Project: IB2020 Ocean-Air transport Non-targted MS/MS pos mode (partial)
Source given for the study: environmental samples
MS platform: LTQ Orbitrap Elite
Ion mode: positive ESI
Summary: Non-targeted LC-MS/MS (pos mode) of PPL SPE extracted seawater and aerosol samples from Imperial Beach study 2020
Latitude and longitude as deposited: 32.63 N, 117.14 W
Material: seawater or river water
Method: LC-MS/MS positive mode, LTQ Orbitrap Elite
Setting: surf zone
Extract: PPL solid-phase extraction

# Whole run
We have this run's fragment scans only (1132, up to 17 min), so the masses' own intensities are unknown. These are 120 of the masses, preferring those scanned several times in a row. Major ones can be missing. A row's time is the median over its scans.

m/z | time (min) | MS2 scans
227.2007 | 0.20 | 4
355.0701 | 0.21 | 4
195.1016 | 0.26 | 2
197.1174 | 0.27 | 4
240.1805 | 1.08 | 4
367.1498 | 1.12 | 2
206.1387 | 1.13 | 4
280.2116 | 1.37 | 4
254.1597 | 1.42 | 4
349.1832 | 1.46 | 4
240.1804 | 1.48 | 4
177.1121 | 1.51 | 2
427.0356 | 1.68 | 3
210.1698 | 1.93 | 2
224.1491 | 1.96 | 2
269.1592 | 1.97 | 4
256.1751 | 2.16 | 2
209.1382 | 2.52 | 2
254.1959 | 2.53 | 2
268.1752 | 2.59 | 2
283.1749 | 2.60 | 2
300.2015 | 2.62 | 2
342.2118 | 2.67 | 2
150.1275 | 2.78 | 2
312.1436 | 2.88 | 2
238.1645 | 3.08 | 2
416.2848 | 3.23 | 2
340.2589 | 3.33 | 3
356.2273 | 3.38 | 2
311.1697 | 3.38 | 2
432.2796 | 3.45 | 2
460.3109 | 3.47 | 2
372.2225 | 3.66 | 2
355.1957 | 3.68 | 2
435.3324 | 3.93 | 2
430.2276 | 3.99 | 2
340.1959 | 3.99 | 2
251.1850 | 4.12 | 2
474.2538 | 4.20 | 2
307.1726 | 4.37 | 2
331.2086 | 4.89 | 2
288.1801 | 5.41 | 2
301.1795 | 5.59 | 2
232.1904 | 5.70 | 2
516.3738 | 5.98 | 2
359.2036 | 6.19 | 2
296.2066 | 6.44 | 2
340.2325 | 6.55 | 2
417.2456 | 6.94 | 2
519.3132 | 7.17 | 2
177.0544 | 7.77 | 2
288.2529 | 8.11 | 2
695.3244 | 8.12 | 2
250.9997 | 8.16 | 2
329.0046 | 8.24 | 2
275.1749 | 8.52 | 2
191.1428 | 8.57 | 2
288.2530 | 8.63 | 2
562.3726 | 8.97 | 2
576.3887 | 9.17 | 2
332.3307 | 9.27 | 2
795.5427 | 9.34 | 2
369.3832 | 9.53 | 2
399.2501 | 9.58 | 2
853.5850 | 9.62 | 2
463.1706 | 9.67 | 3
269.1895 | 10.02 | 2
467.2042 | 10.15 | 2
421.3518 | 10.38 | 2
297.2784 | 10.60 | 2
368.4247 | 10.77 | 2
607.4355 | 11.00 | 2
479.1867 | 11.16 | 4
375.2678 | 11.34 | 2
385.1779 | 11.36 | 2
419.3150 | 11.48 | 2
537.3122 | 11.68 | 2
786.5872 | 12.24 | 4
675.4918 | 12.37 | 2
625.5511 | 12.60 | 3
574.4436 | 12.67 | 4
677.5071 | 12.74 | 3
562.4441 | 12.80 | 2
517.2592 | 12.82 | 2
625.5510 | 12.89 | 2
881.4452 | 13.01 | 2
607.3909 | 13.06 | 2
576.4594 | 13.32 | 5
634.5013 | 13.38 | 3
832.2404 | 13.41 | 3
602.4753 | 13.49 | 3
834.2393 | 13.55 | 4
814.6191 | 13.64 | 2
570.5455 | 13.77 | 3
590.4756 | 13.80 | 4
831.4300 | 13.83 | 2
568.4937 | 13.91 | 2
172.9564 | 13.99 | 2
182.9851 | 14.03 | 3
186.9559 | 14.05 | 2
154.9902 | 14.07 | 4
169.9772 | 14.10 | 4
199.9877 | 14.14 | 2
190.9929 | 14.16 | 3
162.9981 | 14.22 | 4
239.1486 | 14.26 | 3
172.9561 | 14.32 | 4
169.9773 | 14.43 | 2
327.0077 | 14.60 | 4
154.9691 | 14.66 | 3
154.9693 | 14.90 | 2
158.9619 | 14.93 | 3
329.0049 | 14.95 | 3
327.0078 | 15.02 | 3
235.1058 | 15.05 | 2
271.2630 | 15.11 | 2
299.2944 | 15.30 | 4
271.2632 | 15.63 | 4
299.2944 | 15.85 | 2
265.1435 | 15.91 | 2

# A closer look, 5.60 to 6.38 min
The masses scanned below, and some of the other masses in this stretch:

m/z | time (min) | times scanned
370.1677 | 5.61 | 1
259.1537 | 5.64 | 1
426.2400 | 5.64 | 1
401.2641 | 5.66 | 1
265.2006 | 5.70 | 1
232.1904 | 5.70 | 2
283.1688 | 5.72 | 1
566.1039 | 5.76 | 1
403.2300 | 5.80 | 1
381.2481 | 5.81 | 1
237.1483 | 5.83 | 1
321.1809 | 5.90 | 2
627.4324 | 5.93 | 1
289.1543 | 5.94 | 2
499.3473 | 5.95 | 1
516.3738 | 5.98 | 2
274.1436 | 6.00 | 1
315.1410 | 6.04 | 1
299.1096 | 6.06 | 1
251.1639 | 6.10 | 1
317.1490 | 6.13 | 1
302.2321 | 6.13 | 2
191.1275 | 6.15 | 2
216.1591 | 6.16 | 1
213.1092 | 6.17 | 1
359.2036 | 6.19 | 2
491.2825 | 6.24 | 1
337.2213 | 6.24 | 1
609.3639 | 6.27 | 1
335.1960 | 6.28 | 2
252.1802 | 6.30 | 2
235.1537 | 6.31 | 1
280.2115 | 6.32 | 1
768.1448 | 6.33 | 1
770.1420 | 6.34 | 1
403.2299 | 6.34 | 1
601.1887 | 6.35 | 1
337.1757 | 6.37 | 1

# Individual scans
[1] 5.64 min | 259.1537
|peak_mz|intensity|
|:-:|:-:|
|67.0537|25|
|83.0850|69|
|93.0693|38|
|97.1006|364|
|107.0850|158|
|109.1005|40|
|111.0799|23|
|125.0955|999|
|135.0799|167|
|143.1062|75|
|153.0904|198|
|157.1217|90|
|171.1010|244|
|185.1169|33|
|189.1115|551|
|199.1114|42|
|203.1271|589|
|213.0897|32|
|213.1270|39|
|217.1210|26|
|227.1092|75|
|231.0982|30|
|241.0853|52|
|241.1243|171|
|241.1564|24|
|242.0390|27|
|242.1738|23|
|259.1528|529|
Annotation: Likely formula C13H22O5 ([M+H]+, ion C13H23O5+). (p = 0.70)

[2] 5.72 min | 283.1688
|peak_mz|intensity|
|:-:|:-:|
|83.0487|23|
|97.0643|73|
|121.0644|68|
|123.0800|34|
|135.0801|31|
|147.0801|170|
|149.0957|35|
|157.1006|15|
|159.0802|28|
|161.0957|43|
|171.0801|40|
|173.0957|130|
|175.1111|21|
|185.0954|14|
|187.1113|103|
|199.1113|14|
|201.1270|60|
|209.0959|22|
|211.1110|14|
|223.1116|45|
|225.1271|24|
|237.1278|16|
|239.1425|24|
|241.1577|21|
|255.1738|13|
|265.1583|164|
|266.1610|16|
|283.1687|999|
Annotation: Ion formula C19H23O2+; adduct and structure open. (p = 1.00) Likely class: Steroids and steroid derivatives.

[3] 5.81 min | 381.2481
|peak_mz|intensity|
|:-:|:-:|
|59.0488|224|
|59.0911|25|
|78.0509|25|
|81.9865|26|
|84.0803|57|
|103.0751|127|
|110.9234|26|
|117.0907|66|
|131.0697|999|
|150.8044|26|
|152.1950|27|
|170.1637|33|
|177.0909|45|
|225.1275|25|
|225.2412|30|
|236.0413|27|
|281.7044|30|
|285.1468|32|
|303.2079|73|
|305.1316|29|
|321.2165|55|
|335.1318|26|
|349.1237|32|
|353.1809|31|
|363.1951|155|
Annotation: Ion formula C18H37O8+; adduct and structure open. (p = 0.97)

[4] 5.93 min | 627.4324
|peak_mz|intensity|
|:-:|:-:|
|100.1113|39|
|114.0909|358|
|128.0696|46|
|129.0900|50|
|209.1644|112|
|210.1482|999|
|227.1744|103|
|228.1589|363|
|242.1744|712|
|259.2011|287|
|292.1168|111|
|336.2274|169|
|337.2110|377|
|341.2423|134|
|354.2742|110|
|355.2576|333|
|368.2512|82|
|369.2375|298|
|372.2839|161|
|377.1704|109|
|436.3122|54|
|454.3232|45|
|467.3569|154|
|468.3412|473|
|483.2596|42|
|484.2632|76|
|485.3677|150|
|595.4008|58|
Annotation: Tentatively COC(=O)CCCCCNC(=O)CCCCCNC(=O)CCCCCNC(=O)CCCCCNC(=O)CCCCC(=O)OC (C32H58N4O8, [M+H]+). (p = 0.52).
Chance of each structure for C32H58N4O8 [M+H]+:
COC(=O)CCCCCNC(=O)CCCCCNC(=O)CCCCCNC(=O)CCCCCNC(=O)CCCCC(=O)OC 0.52
other 0.48

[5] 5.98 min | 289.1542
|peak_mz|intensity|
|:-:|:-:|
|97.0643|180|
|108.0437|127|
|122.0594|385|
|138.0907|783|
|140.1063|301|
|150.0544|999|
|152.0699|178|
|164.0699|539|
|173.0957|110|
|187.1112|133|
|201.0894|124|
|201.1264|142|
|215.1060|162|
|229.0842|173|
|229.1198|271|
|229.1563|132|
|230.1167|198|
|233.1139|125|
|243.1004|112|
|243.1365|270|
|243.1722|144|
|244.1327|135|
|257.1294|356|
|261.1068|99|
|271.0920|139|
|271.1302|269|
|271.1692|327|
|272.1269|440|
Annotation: Ion formula C16H21N2O3+; adduct and structure open. (p = 0.99)

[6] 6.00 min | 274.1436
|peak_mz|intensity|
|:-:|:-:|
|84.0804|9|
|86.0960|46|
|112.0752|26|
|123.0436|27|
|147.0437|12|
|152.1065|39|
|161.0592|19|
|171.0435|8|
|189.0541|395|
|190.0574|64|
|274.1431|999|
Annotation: Tentatively O=C(C=CC=Cc1ccc(O)c(O)c1)N1CCCCC1 (C16H19NO3, [M+H]+). (p = 0.66).
Chance of each structure for C16H19NO3 [M+H]+:
O=C(C=CC=Cc1ccc(O)c(O)c1)N1CCCCC1 0.66
other 0.34

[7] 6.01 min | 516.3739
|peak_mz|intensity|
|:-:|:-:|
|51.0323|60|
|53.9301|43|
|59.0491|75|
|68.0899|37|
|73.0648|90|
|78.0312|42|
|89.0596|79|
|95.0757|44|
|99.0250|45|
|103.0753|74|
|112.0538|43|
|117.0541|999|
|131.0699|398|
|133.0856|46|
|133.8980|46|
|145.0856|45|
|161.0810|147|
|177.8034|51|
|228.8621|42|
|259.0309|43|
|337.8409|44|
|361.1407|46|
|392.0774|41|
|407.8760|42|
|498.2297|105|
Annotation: Likely formula C24H50O10 ([M+NH4]+, ion C24H54NO10+). (p = 0.83)

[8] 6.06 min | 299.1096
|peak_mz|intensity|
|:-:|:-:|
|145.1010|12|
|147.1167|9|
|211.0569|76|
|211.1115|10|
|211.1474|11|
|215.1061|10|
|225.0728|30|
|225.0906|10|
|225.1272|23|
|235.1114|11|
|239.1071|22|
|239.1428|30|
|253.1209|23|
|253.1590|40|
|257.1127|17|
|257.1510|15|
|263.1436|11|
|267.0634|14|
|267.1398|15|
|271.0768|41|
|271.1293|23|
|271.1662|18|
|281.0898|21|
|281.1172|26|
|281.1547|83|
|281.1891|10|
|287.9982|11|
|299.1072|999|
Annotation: Likely calcium adduct ion: CaC12H23N2O2S+. (p = 0.62)

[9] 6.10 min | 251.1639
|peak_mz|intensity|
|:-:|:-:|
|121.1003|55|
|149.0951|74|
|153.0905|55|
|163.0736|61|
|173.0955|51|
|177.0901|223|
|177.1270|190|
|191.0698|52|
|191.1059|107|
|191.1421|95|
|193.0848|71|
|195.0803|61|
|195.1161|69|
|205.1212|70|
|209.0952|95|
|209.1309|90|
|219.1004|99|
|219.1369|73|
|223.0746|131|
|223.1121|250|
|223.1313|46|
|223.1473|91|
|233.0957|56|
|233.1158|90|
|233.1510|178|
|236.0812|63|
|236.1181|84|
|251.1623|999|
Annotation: Ion formula C15H23O3+; adduct and structure open.

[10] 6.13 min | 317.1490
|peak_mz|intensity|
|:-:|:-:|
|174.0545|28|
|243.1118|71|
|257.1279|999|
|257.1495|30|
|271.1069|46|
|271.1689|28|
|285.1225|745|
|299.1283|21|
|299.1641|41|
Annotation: Likely formula C17H20N2O4 ([M+H]+, ion C17H21N2O4+). (p = 0.95).
Chance of each structure for C17H20N2O4 [M+H]+:
C=CC1=C(C)C(=CC2=C(C)C(CCC(=O)OC)C(=O)N2)NC1=O (in silico) 0.14
CCC1=C(C=C2NC(=O)C(C=CC(=O)OC)=C2C)NC(=O)C1C (in silico) 0.04
other 0.82

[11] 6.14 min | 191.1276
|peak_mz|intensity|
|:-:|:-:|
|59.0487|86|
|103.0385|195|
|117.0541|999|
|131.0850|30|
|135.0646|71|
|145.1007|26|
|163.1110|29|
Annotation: Likely formula C9H18O4 ([M+H]+, ion C9H19O4+). (p = 0.95)

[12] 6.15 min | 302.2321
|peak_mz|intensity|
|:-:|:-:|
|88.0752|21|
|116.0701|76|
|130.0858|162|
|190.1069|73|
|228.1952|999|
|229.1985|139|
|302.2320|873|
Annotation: Ion formula C16H32NO4+; adduct and structure open. (p = 1.00)

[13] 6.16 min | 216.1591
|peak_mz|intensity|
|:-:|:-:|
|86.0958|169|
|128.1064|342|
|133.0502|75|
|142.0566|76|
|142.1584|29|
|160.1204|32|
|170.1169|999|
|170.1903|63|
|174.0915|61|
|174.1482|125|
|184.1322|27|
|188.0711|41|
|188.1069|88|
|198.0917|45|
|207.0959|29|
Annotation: C11H21NO3, seen as [M+H]+; assigned to Ethyl 3-(N-butylacetamido)propionate, CCCCN(CCC(=O)OCC)C(C)=O. (p = 0.92).
Chance of each structure for C11H21NO3 [M+H]+:
Ethyl 3-(N-butylacetamido)propionate, CCCCN(CCC(=O)OCC)C(C)=O 0.92
other 0.08

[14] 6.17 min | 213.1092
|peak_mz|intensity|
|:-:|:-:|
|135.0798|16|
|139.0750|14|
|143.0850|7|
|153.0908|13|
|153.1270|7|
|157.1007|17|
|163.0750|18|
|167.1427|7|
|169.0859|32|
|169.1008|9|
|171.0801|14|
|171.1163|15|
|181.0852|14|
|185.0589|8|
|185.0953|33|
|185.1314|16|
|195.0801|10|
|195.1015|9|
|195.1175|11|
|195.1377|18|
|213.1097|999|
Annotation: Elutes with scan 11, and together they fit one molecule, C9H18O4, as [M+H]+ there and [M+Na]+ here. So this ion is probably C9H18NaO4+.

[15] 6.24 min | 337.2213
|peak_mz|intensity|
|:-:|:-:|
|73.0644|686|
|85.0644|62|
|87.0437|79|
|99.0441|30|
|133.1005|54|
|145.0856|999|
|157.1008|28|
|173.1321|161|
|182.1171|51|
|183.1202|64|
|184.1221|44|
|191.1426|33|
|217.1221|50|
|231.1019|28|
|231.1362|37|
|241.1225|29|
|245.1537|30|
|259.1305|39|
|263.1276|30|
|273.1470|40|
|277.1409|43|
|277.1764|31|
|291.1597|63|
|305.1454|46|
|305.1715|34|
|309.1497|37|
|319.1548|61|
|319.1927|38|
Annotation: Ranked ion formulas (unconfirmed): C16H33O7+, score 0.56. The first would be C16H32O7 as [M+H]+. Small ions: 145.0856 C7H13O3+, 133.1005 C10H13+, 87.0437 C4H7O2+, 85.0644 C5H9O+, 73.0644 C4H9O+.

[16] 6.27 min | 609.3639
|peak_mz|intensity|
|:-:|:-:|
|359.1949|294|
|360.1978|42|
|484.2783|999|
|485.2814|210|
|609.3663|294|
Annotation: Best ion formula, uncertain: C34H49N4O6+. (p = 0.66) Likely class: Tetrapyrroles and derivatives.

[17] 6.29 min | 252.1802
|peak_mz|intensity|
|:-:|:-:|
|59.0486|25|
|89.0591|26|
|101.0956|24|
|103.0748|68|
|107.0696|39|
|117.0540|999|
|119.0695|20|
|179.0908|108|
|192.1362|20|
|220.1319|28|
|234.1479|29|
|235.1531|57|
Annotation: Ion formula C11H26NO5+; adduct and structure open. (p = 1.00)

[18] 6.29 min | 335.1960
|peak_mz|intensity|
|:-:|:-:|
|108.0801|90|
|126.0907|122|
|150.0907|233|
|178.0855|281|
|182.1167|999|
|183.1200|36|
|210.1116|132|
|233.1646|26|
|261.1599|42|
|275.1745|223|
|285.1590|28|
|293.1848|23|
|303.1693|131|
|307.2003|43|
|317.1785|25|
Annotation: Likely formula C18H26N2O4 ([M+H]+, ion C18H27N2O4+). (p = 0.85)

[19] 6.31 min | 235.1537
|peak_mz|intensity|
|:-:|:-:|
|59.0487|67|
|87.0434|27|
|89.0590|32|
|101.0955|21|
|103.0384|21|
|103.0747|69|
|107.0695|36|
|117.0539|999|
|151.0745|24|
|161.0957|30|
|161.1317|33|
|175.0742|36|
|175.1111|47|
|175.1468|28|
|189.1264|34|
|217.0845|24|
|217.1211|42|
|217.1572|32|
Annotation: Tentatively methyl 2-[2-(2-butoxyethoxy)ethoxy]acetate, CCCCOCCOCCOCC(=O)OC or a related isomer (C11H22O5, [M+H]+). (p = 0.51).
Chance of each structure for C11H22O5 [M+H]+:
methyl 2-[2-(2-butoxyethoxy)ethoxy]acetate, CCCCOCCOCCOCC(=O)OC 0.38
other 0.62

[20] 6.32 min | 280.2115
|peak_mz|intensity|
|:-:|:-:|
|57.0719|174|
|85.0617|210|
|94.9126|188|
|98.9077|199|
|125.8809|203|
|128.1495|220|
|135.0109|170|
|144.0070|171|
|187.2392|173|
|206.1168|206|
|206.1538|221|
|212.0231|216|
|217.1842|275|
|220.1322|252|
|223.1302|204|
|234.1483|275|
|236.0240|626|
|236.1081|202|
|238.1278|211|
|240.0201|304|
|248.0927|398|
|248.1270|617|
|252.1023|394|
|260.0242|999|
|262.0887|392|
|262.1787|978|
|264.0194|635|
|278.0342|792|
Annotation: Best ion formula, uncertain: C13H30NO5+. This ion alone may not settle the call.

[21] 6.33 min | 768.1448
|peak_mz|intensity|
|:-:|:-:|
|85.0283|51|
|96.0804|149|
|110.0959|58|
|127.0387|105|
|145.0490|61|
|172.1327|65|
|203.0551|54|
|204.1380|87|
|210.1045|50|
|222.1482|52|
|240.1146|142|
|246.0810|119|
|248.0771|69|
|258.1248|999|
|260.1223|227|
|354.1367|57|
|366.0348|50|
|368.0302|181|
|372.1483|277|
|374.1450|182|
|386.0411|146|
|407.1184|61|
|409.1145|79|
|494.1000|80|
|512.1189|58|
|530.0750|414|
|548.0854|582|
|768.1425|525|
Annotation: Small ions: 172.1327 C9H18NO2+, 145.0490 C6H9O4+, 127.0387 C6H7O3+, 110.0959 C7H12N+, 96.0804 C6H10N+.

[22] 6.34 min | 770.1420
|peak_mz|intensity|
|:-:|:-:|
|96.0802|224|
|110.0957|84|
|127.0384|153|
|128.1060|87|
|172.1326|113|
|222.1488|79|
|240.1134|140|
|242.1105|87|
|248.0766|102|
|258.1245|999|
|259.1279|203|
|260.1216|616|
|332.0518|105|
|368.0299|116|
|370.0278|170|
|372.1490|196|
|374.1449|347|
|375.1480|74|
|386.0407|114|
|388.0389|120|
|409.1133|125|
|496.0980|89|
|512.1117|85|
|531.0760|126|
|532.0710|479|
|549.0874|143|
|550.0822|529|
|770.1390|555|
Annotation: Small ions: 172.1326 C9H18NO2+, 128.1060 C7H14NO+, 127.0384 C6H7O3+, 110.0957 C7H12N+, 96.0802 C6H10N+.

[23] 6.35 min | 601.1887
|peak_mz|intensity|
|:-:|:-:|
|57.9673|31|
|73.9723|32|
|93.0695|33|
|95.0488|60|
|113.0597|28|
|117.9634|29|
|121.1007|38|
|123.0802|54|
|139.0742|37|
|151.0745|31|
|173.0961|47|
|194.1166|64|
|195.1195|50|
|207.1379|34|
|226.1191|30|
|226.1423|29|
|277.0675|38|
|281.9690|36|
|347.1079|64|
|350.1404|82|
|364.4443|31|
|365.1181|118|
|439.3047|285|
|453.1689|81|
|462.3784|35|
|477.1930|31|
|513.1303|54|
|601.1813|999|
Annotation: Small ions: 123.0802 C8H11O+, 121.1007 C9H13+, 113.0597 C6H9O2+, 95.0488 C6H7O+, 93.0695 C7H9+.

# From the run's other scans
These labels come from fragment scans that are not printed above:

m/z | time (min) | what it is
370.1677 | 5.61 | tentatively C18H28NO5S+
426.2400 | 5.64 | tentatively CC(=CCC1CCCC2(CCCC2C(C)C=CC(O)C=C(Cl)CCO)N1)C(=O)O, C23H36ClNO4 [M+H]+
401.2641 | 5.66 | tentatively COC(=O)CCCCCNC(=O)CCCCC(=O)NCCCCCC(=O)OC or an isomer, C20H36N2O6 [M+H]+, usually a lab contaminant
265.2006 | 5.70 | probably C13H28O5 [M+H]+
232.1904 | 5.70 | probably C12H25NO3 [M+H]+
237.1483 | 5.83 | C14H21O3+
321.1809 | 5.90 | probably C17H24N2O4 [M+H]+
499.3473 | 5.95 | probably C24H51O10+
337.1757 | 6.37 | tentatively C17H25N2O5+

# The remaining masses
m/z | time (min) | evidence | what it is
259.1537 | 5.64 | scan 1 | probably C13H22O5 [M+H]+
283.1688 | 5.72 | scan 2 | C19H23O2+
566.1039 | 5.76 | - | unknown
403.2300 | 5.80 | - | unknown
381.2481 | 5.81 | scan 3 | C18H37O8+
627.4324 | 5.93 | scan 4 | tentatively COC(=O)CCCCCNC(=O)CCCCCNC(=O)CCCCCNC(=O)CCCCCNC(=O)CCCCC(=O)OC, C32H58N4O8 [M+H]+, usually a lab contaminant
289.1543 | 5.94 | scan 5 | C16H21N2O3+
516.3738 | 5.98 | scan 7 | probably C24H50O10 [M+NH4]+
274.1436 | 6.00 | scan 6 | tentatively O=C(C=CC=Cc1ccc(O)c(O)c1)N1CCCCC1, C16H19NO3 [M+H]+
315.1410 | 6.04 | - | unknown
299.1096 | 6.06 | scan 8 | probably a calcium adduct ion
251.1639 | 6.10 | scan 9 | probably C15H23O3+
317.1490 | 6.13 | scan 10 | probably C17H20N2O4 [M+H]+
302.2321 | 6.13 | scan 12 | C16H32NO4+
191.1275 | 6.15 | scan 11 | probably C9H18O4 [M+H]+
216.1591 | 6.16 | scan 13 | Ethyl 3-(N-butylacetamido)propionate, C11H21NO3 [M+H]+
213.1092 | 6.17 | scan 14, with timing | probably [M+Na]+ of the molecule that gives 191.1275 (C9H18O4)
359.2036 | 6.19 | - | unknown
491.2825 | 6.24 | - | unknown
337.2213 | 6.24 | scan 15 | unknown
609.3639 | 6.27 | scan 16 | tentatively C34H49N4O6+
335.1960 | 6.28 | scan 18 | probably C18H26N2O4 [M+H]+
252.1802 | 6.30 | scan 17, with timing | probably [M+NH4]+ of the molecule that gives 235.1537 (tentatively methyl 2-[2-(2-butoxyethoxy)ethoxy]acetate or an isomer), usually a lab contaminant
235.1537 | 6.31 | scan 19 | tentatively methyl 2-[2-(2-butoxyethoxy)ethoxy]acetate or an isomer, C11H22O5 [M+H]+, usually a lab contaminant
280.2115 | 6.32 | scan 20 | tentatively C13H30NO5+
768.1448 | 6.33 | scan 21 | unknown
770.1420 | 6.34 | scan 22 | unknown
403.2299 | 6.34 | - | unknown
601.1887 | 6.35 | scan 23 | unknown

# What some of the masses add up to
- At 6.15 min, 2 masses probably come from one molecule, C9H18O4: 191.1275 [M+H]+ and 213.1092 [M+Na]+.
- At 6.31 min, 2 masses probably come from one molecule, tentatively methyl 2-[2-(2-butoxyethoxy)ethoxy]acetate or an isomer (C11H22O5), usually a lab contaminant: 235.1537 [M+H]+ and 252.1802 [M+NH4]+.